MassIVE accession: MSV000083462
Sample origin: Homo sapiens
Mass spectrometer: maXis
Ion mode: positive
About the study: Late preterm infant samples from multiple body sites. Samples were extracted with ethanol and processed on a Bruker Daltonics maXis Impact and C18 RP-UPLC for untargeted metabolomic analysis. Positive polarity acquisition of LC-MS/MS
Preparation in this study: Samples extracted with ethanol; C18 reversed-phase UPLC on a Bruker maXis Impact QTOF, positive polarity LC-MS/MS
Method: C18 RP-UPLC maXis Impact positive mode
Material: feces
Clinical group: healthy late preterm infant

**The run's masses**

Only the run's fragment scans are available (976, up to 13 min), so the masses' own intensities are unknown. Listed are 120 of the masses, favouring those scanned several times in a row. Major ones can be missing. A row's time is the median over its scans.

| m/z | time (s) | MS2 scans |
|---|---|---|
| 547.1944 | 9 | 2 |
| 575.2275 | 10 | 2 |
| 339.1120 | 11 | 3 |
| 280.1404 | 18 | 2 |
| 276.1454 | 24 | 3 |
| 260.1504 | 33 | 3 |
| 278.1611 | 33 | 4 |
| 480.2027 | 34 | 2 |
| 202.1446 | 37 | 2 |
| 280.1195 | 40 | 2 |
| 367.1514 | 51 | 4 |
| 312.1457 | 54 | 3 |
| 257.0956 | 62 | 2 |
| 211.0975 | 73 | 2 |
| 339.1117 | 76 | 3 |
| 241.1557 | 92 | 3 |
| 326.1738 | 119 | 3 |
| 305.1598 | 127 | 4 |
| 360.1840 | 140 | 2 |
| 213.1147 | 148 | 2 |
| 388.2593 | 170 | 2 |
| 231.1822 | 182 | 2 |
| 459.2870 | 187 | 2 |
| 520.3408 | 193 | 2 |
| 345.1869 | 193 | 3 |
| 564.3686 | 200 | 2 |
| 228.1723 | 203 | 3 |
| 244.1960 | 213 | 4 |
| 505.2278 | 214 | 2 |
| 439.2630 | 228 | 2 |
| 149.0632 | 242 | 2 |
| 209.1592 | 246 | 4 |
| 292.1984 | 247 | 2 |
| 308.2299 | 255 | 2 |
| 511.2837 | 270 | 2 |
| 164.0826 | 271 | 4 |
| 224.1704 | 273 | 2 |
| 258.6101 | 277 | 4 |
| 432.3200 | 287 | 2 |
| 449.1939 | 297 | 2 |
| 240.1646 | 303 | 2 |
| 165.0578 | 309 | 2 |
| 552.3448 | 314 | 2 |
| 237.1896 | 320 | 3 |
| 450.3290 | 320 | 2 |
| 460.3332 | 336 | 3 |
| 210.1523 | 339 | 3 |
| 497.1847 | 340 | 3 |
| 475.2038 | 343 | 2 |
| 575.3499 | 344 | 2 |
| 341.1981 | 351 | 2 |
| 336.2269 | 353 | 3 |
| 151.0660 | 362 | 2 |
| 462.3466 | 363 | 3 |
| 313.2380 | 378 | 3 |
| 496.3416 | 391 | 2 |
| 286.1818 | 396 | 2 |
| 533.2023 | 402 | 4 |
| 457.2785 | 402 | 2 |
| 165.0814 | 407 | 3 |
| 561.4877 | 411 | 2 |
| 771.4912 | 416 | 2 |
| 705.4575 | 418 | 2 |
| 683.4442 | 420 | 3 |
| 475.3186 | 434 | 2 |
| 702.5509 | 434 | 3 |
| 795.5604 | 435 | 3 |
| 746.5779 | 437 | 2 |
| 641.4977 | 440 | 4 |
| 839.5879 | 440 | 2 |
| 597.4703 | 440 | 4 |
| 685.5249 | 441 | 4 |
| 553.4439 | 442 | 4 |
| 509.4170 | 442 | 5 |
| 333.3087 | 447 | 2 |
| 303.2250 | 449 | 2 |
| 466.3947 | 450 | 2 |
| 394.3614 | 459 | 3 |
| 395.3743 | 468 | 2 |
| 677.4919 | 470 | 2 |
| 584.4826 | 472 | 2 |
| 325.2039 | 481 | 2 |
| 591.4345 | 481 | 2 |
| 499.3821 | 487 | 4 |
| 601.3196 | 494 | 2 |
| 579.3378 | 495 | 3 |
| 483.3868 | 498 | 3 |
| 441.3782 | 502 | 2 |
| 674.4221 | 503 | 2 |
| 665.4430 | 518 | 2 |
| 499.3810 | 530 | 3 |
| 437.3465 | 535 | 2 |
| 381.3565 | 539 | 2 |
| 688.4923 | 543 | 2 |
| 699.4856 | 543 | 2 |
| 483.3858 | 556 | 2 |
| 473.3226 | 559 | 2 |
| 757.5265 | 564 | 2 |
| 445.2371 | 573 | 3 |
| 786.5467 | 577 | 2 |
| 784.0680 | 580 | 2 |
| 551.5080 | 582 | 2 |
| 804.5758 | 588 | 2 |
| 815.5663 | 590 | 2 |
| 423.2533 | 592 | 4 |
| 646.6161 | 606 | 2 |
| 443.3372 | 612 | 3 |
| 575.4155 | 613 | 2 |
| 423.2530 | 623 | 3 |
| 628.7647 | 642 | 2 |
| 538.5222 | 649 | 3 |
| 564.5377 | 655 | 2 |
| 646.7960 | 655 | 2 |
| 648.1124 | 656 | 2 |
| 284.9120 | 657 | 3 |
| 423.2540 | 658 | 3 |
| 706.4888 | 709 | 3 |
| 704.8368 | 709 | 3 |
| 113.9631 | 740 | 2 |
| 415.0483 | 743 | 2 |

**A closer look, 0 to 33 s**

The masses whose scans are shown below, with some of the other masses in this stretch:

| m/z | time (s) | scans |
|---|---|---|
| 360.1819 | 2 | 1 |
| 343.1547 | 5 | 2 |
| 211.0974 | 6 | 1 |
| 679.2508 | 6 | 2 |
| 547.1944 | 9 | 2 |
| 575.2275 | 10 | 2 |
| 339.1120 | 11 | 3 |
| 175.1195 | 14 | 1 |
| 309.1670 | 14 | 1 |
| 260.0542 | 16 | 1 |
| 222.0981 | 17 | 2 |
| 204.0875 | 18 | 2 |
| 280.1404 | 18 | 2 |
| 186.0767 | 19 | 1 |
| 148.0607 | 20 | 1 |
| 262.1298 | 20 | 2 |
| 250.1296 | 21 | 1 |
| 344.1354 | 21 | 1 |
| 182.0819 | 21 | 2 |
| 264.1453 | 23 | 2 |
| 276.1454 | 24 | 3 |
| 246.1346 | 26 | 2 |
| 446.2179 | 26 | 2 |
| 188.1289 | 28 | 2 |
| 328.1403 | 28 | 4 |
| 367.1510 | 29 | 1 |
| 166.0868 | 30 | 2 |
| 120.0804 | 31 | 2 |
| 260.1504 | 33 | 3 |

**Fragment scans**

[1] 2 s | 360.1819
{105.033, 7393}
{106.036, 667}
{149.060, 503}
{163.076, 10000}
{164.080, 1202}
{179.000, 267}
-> [M+NH4]+ of C20H22O5; best candidate, uncertain: Di(propylene glycol) dibenzoate, CC(COCC(C)OC(=O)c1ccccc1)OC(=O)c1ccccc1.
Fragment ions: m/z 163.076 C10H11O2+; m/z 149.060 C9H9O2+; m/z 105.033 C7H5O+
Chance of each structure for C20H22O5 [M+NH4]+: Di(propylene glycol) dibenzoate, CC(COCC(C)OC(=O)c1ccccc1)OC(=O)c1ccccc1 (63%); 2-(2-benzoyloxypropoxy)propyl benzoate, CC(COC(=O)c1ccccc1)OCC(C)OC(=O)c1ccccc1 (14%); 2-(1-benzoyloxypropan-2-yloxy)propyl benzoate, CC(COC(=O)c1ccccc1)OC(C)COC(=O)c1ccccc1 (6%); 3-(3-benzoyloxypropoxy)propyl benzoate, O=C(OCCCOCCCOC(=O)c1ccccc1)c1ccccc1 (4%); something else (13%)

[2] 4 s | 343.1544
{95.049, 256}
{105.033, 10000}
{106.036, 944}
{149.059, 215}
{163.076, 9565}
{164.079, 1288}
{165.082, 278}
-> [M+H]+ of C20H22O5; best candidate, uncertain: Di(propylene glycol) dibenzoate, CC(COCC(C)OC(=O)c1ccccc1)OC(=O)c1ccccc1. Likely class: Benzene and substituted derivatives.
Fragment ions: m/z 163.076 C10H11O2+; m/z 105.033 C7H5O+
Chance of each structure for C20H22O5 [M+H]+: Di(propylene glycol) dibenzoate, CC(COCC(C)OC(=O)c1ccccc1)OC(=O)c1ccccc1 (61%); 2-(2-benzoyloxypropoxy)propyl benzoate, CC(COC(=O)c1ccccc1)OCC(C)OC(=O)c1ccccc1 (11%); 3-(3-benzoyloxypropoxy)propyl benzoate, O=C(OCCCOCCCOC(=O)c1ccccc1)c1ccccc1 (10%); 2-(1-benzoyloxypropan-2-yloxy)propyl benzoate, CC(COC(=O)c1ccccc1)OC(C)COC(=O)c1ccccc1 (9%); something else (9%)

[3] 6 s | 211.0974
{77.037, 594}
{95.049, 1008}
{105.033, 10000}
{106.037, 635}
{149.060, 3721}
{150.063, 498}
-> Likely 2-(2-Hydroxyethoxy)ethyl benzoate, O=C(OCCOCCO)c1ccccc1 (C11H14O4, [M+H]+). Likely class: Benzene and substituted derivatives.
Fragment ions: m/z 149.060 C9H9O2+ (*CCOC(=O)c1ccccc1); m/z 105.033 C7H5O+ benzoyl; m/z 95.049 C6H7O+
Chance of each structure for C11H14O4 [M+H]+: 2-(2-Hydroxyethoxy)ethyl benzoate, O=C(OCCOCCO)c1ccccc1 (75%); something else (25%)

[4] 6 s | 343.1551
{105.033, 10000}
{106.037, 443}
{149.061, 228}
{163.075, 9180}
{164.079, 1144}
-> [M+H]+ of C20H22O5; best candidate, uncertain: Di(propylene glycol) dibenzoate, CC(COCC(C)OC(=O)c1ccccc1)OC(=O)c1ccccc1.
Fragment ions: m/z 163.075 C10H11O2+; m/z 105.033 C7H5O+
Chance of each structure for C20H22O5 [M+H]+: Di(propylene glycol) dibenzoate, CC(COCC(C)OC(=O)c1ccccc1)OC(=O)c1ccccc1 (61%); 2-(2-benzoyloxypropoxy)propyl benzoate, CC(COC(=O)c1ccccc1)OCC(C)OC(=O)c1ccccc1 (11%); 3-(3-benzoyloxypropoxy)propyl benzoate, O=C(OCCCOCCCOC(=O)c1ccccc1)c1ccccc1 (10%); 2-(1-benzoyloxypropan-2-yloxy)propyl benzoate, CC(COC(=O)c1ccccc1)OC(C)COC(=O)c1ccccc1 (9%); something else (9%)

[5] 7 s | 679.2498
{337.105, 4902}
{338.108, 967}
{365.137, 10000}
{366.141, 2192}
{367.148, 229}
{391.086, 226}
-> Formula candidates: C29H43O18+ 0.32.

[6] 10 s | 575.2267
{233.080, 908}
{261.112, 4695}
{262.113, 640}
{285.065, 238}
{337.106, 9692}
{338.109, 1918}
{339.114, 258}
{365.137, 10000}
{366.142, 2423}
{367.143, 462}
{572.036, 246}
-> Likely formula C31H36O9 ([M+Na]+, ion C31H36NaO9+).

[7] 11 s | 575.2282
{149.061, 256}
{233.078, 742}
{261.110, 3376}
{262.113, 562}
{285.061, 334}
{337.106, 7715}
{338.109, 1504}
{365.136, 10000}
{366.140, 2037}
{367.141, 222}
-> Likely formula C31H36O9 ([M+Na]+, ion C31H36NaO9+).
Fragment ions: m/z 261.110 C13H18NaO4+; m/z 233.078 C11H14NaO4+

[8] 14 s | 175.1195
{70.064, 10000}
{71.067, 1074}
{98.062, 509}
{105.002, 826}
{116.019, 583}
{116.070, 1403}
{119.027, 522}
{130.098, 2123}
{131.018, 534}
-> Mass differences fit CH3NO to 130.098. Fragments with one fitting formula: 116.070 C5H10NO2+.

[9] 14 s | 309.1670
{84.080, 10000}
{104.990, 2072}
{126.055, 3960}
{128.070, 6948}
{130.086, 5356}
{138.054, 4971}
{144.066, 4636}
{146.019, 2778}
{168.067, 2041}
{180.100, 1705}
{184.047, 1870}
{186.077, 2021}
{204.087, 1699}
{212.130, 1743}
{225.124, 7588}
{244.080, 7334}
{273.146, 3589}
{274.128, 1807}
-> [M+H]+ of C12H24N2O7; best candidate, uncertain: fructosyl-lysine, NC(CCCCNCC(=O)C(O)C(O)C(O)CO)C(=O)O.
Fragment ions: m/z 274.128 C12H20NO6+; m/z 273.146 C12H21N2O5+; m/z 225.124 C11H17N2O3+; m/z 212.130 C11H18NO3+; m/z 204.087 C8H14NO5+; m/z 168.067 C8H10NO3+; m/z 144.066 C6H10NO3+; m/z 138.054 C7H8NO2+; m/z 130.086 C6H12NO2+; m/z 128.070 C6H10NO2+; m/z 126.055 C6H8NO2+; m/z 84.080 C5H10N+
Chance of each structure for C12H24N2O7 [M+H]+: fructosyl-lysine, NC(CCCCNCC(=O)C(O)C(O)C(O)CO)C(=O)O (58%); NC(CCCCNCC1(O)OCC(O)C(O)C1O)C(=O)O (5%); e-Fructoselysine, NC(CCCCNCC1(O)OC(CO)C(O)C1O)C(=O)O (4%); something else (33%)

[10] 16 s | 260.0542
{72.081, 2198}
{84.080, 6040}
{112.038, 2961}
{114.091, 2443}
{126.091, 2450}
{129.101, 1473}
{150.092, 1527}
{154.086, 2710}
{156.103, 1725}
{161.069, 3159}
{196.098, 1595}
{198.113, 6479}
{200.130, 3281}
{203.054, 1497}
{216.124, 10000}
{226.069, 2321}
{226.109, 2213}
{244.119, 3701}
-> Ion formula C8H15KNO6+; adduct and structure open. Another ion of the same compound would help confirm this.

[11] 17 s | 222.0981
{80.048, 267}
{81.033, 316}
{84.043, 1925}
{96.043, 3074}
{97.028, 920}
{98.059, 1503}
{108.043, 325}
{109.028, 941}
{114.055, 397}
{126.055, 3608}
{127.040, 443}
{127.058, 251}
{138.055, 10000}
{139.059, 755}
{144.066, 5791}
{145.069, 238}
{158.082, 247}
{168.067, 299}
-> Likely formula C8H15NO6 ([M+H]+, ion C8H16NO6+).
Fragment ions: m/z 144.066 C6H10NO3+; m/z 138.055 C7H8NO2+; m/z 127.040 C6H7O3+; m/z 126.055 C6H8NO2+; m/z 109.028 C6H5O2+; m/z 98.059 C5H8NO+; m/z 97.028 C5H5O2+; m/z 96.043 C5H6NO+
Chance of each structure for C8H15NO6 [M+H]+: N-acetylglucosamine, CC(=O)NC1C(O)OC(CO)C(O)C1O (37%); N-Acetyl-D-Mannosamine, CC(=O)NC(C=O)C(O)C(O)C(O)CO (11%); CC(=O)NC(C(=O)C(O)CO)C(O)CO (4%); something else (48%)

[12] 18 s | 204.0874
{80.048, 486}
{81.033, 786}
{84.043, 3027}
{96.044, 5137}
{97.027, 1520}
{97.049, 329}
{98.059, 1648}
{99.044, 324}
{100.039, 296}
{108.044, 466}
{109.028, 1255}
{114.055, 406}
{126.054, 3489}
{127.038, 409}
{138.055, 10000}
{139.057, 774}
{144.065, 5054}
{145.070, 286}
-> Comes out with scan 11, and the two masses fit one molecule, C8H15NO6, as [M+H]+ there and [M+H-H2O]+ here. The ion is then C8H14NO5+.
Fragment ions: m/z 144.065 C6H10NO3+; m/z 138.055 C7H8NO2+; m/z 127.038 C6H7O3+; m/z 126.054 C6H8NO2+; m/z 114.055 C5H8NO2+; m/z 109.028 C6H5O2+; m/z 108.044 C6H6NO+; m/z 98.059 C5H8NO+; m/z 97.027 C5H5O2+; m/z 96.044 C5H6NO+; m/z 81.033 C5H5O+

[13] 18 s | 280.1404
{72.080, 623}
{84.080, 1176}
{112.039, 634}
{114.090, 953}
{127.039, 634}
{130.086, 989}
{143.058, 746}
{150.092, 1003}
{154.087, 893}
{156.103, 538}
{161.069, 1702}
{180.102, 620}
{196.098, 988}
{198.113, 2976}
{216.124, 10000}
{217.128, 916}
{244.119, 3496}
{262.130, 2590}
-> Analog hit: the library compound | CC(C)(C)C(N)C(=O)OCC(=O)C(O)C(O)C(O)CO | [M+H]+ | delta -14.0157 | -CH2. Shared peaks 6, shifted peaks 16. Formula C11H21NO7, [M+H]+. Treat the relationship as a lead only.
Fragment ions: m/z 262.130 C11H20NO6+; m/z 244.119 C11H18NO5+; m/z 216.124 C10H18NO4+; m/z 198.113 C10H16NO3+; m/z 196.098 C10H14NO3+; m/z 156.103 C8H14NO2+; m/z 154.087 C8H12NO2+; m/z 150.092 C9H12NO+; m/z 130.086 C6H12NO2+; m/z 114.090 C6H12NO+; m/z 84.080 C5H10N+

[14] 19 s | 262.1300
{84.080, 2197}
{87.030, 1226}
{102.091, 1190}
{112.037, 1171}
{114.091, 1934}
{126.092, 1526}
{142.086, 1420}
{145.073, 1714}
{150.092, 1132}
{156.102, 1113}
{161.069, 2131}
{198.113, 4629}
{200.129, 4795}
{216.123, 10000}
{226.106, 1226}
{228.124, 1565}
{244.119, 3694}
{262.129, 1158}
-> Elutes with scan 13, and together they fit one molecule, C11H21NO7, as [M+H]+ there and [M+H-H2O]+ here. That would make the ion C11H20NO6+.
Fragment ions: m/z 262.129 C11H20NO6+ (precursor); m/z 244.119 C11H18NO5+; m/z 226.106 C11H16NO4+; m/z 216.123 C10H18NO4+; m/z 200.129 C10H18NO3+; m/z 198.113 C10H16NO3+; m/z 156.102 C8H14NO2+; m/z 150.092 C9H12NO+; m/z 142.086 C7H12NO2+; m/z 126.092 C7H12NO+; m/z 114.091 C6H12NO+; m/z 102.091 C5H12NO+

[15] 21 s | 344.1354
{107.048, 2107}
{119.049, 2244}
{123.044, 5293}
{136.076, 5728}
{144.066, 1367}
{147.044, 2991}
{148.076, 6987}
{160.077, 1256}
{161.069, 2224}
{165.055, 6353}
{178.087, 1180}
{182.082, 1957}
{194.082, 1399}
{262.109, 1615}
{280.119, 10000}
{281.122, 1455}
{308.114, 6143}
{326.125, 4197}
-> Likely N-Fructosyl tyrosine, O=C(O)C(Cc1ccc(O)cc1)NCC1(O)OC(CO)C(O)C1O or a close isomer (C15H21NO8, [M+H]+). Likely class: Carboxylic acids and derivatives.
Fragment ions: m/z 326.125 C15H20NO7+; m/z 308.114 C15H18NO6+; m/z 280.119 C14H18NO5+; m/z 262.109 C14H16NO4+; m/z 194.082 C10H12NO3+; m/z 182.082 C9H12NO3+; m/z 178.087 C10H12NO2+; m/z 165.055 C9H9O3+; m/z 160.077 C10H10NO+; m/z 148.076 C9H10NO+; m/z 147.044 C9H7O2+; m/z 144.066 C6H10NO3+; m/z 136.076 C8H10NO+; m/z 123.044 C7H7O2+; m/z 119.049 C8H7O+; m/z 107.048 C7H7O+
Chance of each structure for C15H21NO8 [M+H]+: N-(1-deoxy-fructopyranos-1-yl)-tyrosine betaine, O=C(O)C(Cc1ccc(O)cc1)NCC1(O)OCC(O)C(O)C1O (16%); N-Fructosyl tyrosine, O=C(O)C(Cc1ccc(O)cc1)NCC1(O)OC(CO)C(O)C1O (16%); O=C(O)C(Cc1ccc(O)cc1)NCC(=O)C(O)C(O)C(O)CO (4%); something else (64%)

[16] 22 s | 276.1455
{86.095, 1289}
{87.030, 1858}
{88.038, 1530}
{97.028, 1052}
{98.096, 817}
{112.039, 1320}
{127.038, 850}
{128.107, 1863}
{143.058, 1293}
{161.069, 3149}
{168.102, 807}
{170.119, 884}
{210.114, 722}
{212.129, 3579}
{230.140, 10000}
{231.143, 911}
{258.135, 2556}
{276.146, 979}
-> Ion formula C12H22NO6+; adduct and structure open.
Fragment ions: m/z 276.146 C12H22NO6+ (precursor); m/z 258.135 C12H20NO5+; m/z 230.140 C11H20NO4+; m/z 212.129 C11H18NO3+; m/z 210.114 C11H16NO3+; m/z 170.119 C9H16NO2+; m/z 168.102 C9H14NO2+; m/z 128.107 C7H14NO+; m/z 127.038 C6H7O3+; m/z 112.039 C5H6NO2+; m/z 98.096 C6H12N+; m/z 97.028 C5H5O2+; m/z 88.038 C3H6NO2+

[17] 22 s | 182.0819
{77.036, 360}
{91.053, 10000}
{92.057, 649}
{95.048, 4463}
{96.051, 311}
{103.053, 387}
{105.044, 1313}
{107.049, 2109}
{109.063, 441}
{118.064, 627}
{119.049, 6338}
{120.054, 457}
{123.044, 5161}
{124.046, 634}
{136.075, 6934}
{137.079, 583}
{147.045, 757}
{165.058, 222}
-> [M+H]+ of Tyrosine (C9H11NO3); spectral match. C(=O)(O)C(N)Cc1ccc(O)cc1 Stereochemistry is not determined.
Fragment ions: m/z 147.045 C9H7O2+; m/z 136.075 C8H10NO+ tyrosine immonium; m/z 123.044 C7H7O2+; m/z 119.049 C8H7O+; m/z 118.064 C8H8N+; m/z 107.049 C7H7O+ hydroxybenzyl; m/z 95.048 C6H7O+ (*c1ccc(O)cc1); m/z 91.053 C7H7+ benzyl/tropylium

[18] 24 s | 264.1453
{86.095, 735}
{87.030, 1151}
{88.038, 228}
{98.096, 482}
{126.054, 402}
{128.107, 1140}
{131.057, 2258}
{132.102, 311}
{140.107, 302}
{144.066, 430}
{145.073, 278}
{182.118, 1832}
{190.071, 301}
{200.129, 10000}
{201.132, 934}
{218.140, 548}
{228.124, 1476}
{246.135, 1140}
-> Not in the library, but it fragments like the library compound (CC(C)(C)C(N)C(=O)OCC(=O)C(O)C(O)C(O)CO) offset by -30.0106 = -CH2O. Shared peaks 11, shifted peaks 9. Ion C11H22NO6+, neutral C11H21NO6. The link is tentative.
Fragment ions: m/z 246.135 C11H20NO5+; m/z 228.124 C11H18NO4+; m/z 218.140 C10H20NO4+; m/z 200.129 C10H18NO3+; m/z 182.118 C10H16NO2+; m/z 140.107 C8H14NO+; m/z 132.102 C6H14NO2+; m/z 128.107 C7H14NO+; m/z 126.054 C6H8NO2+; m/z 98.096 C6H12N+

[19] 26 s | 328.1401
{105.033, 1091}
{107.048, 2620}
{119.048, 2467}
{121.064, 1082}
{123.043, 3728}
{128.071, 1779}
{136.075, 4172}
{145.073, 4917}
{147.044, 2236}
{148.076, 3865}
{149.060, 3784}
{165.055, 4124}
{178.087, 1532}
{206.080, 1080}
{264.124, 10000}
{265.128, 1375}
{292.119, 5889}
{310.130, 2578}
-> Likely formula C15H21NO7 ([M+H]+, ion C15H22NO7+).
Fragment ions: m/z 310.130 C15H20NO6+; m/z 292.119 C15H18NO5+; m/z 264.124 C14H18NO4+; m/z 206.080 C11H12NO3+; m/z 178.087 C10H12NO2+; m/z 165.055 C9H9O3+; m/z 149.060 C9H9O2+; m/z 148.076 C9H10NO+; m/z 147.044 C9H7O2+; m/z 128.071 C6H10NO2+; m/z 123.043 C7H7O2+; m/z 121.064 C8H9O+; m/z 119.048 C8H7O+; m/z 107.048 C7H7O+; m/z 105.033 C7H5O+

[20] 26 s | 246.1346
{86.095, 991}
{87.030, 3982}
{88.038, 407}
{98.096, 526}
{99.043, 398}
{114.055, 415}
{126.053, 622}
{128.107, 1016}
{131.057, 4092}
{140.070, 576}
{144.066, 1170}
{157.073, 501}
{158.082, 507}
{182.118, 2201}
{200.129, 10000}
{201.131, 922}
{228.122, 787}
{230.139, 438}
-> Ion formula C11H20NO5+; adduct and structure open.
Fragment ions: m/z 228.122 C11H18NO4+; m/z 200.129 C10H18NO3+; m/z 182.118 C10H16NO2+; m/z 158.082 C7H12NO3+; m/z 144.066 C6H10NO3+; m/z 140.070 C7H10NO2+; m/z 128.107 C7H14NO+; m/z 114.055 C5H8NO2+; m/z 98.096 C6H12N+; m/z 86.095 C5H12N+
Chance of each structure for C11H19NO5 [M+H]+: CC(C)CC(C(=O)O)N1CC(O)CC1C(=O)O (12%); something else (88%)

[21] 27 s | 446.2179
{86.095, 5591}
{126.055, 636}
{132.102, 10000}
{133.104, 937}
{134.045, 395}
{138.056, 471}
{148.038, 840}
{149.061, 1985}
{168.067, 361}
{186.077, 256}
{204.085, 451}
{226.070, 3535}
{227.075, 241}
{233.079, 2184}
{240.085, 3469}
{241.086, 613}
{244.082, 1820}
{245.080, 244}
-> Formula candidates: C22H33NNaO7+ 0.12. Fragments with one fitting formula: 86.095 C5H12N+. Often a marker: 86.095 (leucine or isoleucine immonium); isomers are possible.

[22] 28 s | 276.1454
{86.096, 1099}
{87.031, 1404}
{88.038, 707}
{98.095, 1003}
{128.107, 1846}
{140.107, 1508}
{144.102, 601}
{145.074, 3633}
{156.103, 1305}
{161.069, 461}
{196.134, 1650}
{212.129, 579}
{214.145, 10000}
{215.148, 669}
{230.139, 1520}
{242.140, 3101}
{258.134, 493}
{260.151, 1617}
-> Ion formula probably C12H22NO6+.
Fragment ions: m/z 258.134 C12H20NO5+; m/z 230.139 C11H20NO4+; m/z 214.145 C11H20NO3+; m/z 212.129 C11H18NO3+; m/z 196.134 C11H18NO2+; m/z 156.103 C8H14NO2+; m/z 144.102 C7H14NO2+; m/z 140.107 C8H14NO+; m/z 128.107 C7H14NO+; m/z 88.038 C3H6NO2+; m/z 86.096 C5H12N+
Chance of each structure for C12H23NO7 [M+H-H2O]+: CC(C)CC(NC(C=O)C(O)C(O)C(O)CO)C(=O)O (18%); something else (82%)

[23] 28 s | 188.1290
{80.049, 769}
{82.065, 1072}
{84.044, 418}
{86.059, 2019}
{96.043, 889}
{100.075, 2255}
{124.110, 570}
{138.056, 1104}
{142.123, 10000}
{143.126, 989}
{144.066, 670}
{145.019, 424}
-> Likely formula C9H17NO3 ([M+H]+, ion C9H18NO3+).
Fragment ions: m/z 144.066 C6H10NO3+; m/z 142.123 C8H16NO+; m/z 100.075 C5H10NO+; m/z 86.059 C4H8NO+; m/z 84.044 C4H6NO+; m/z 82.065 C5H8N+; m/z 80.049 C5H6N+
Chance of each structure for C9H17NO3 [M+H]+: 1-butyl-4-hydroxypyrrolidine-2-carboxylic acid, CCCCN1CC(O)CC1C(=O)O (7%); 4-methyl-2-(2-oxopropylamino)pentanoic acid, CC(=O)CNC(CC(C)C)C(=O)O (7%); 4-hydroxy-1-(2-methylpropyl)pyrrolidine-2-carboxylic acid, CC(C)CN1CC(O)CC1C(=O)O (5%); something else (81%)

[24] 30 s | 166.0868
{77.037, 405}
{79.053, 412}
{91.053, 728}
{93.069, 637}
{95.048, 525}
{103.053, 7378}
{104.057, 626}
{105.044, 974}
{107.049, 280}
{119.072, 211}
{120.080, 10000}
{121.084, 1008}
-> Level 2: Phenylalanine | C9H11NO2 | [M+H]+ | NC(Cc1ccccc1)C(=O)O.
Fragment ions: m/z 120.080 C8H10N+ phenylalanine immonium; m/z 103.053 C8H7+; m/z 95.048 C6H7O+

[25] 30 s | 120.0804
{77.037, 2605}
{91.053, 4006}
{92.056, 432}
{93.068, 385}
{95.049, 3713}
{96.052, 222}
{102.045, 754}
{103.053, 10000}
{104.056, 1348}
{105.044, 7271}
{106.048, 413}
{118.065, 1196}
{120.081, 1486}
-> Ion formula C8H10N+; adduct and structure open. This scan alone may not settle the call.

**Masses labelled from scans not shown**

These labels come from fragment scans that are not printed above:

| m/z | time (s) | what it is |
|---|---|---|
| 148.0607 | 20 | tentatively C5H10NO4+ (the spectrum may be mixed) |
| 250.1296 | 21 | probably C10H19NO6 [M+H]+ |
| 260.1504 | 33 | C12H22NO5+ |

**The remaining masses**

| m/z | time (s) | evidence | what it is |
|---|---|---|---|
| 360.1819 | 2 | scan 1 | tentatively Di(propylene glycol) dibenzoate, C20H22O5 [M+NH4]+, usually a lab contaminant |
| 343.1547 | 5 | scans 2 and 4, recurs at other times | tentatively Di(propylene glycol) dibenzoate, C20H22O5 [M+H]+, usually a lab contaminant (perhaps background, or a peak's tail) |
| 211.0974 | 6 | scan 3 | likely 2-(2-Hydroxyethoxy)ethyl benzoate, C11H14O4 [M+H]+, usually a lab contaminant |
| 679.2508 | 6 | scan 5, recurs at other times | not assigned (perhaps background, or a peak's tail) |
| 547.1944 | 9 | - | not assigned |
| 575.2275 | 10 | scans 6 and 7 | probably C31H36O9 [M+Na]+ |
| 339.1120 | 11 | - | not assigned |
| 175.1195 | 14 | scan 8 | not assigned |
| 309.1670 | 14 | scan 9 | tentatively fructosyl-lysine, C12H24N2O7 [M+H]+ |
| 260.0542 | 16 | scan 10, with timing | probably [M+K]+ of the molecule that gives 222.0981 (C8H15NO6) |
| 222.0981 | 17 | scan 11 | probably C8H15NO6 [M+H]+ |
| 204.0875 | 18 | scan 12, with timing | probably [M+H-H2O]+ of the molecule that gives 222.0981 (C8H15NO6) |
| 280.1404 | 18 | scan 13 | probably C11H21NO7 [M+H]+ |
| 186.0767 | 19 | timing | probably [M+H-2H2O]+ of the molecule that gives 222.0981 (C8H15NO6) |
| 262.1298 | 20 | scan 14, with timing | probably [M+H-H2O]+ of the molecule that gives 280.1404 (C11H21NO7) |
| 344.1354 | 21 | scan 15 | likely N-Fructosyl tyrosine or an isomer, C15H21NO8 [M+H]+ |
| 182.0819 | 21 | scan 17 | putatively Tyrosine, C9H11NO3 [M+H]+ |
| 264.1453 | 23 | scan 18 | C11H22NO6+ |
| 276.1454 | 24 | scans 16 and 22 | C12H22NO6+ |
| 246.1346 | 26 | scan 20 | C11H20NO5+ |
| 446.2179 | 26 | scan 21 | not assigned |
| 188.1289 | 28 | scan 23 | probably C9H17NO3 [M+H]+ |
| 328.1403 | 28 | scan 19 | probably C15H21NO7 [M+H]+ |
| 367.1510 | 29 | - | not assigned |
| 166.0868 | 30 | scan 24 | putatively Phenylalanine, C9H11NO2 [M+H]+ |
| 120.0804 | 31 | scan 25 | probably C8H10N+ |

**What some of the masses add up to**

- At 17 s, 4 masses probably come from one molecule, C8H15NO6: 222.0981 [M+H]+, 260.0542 [M+K]+, 204.0875 [M+H-H2O]+ and 186.0767 [M+H-2H2O]+.
- At 18 s, 2 masses probably come from one molecule, C11H21NO7: 280.1404 [M+H]+ and 262.1298 [M+H-H2O]+.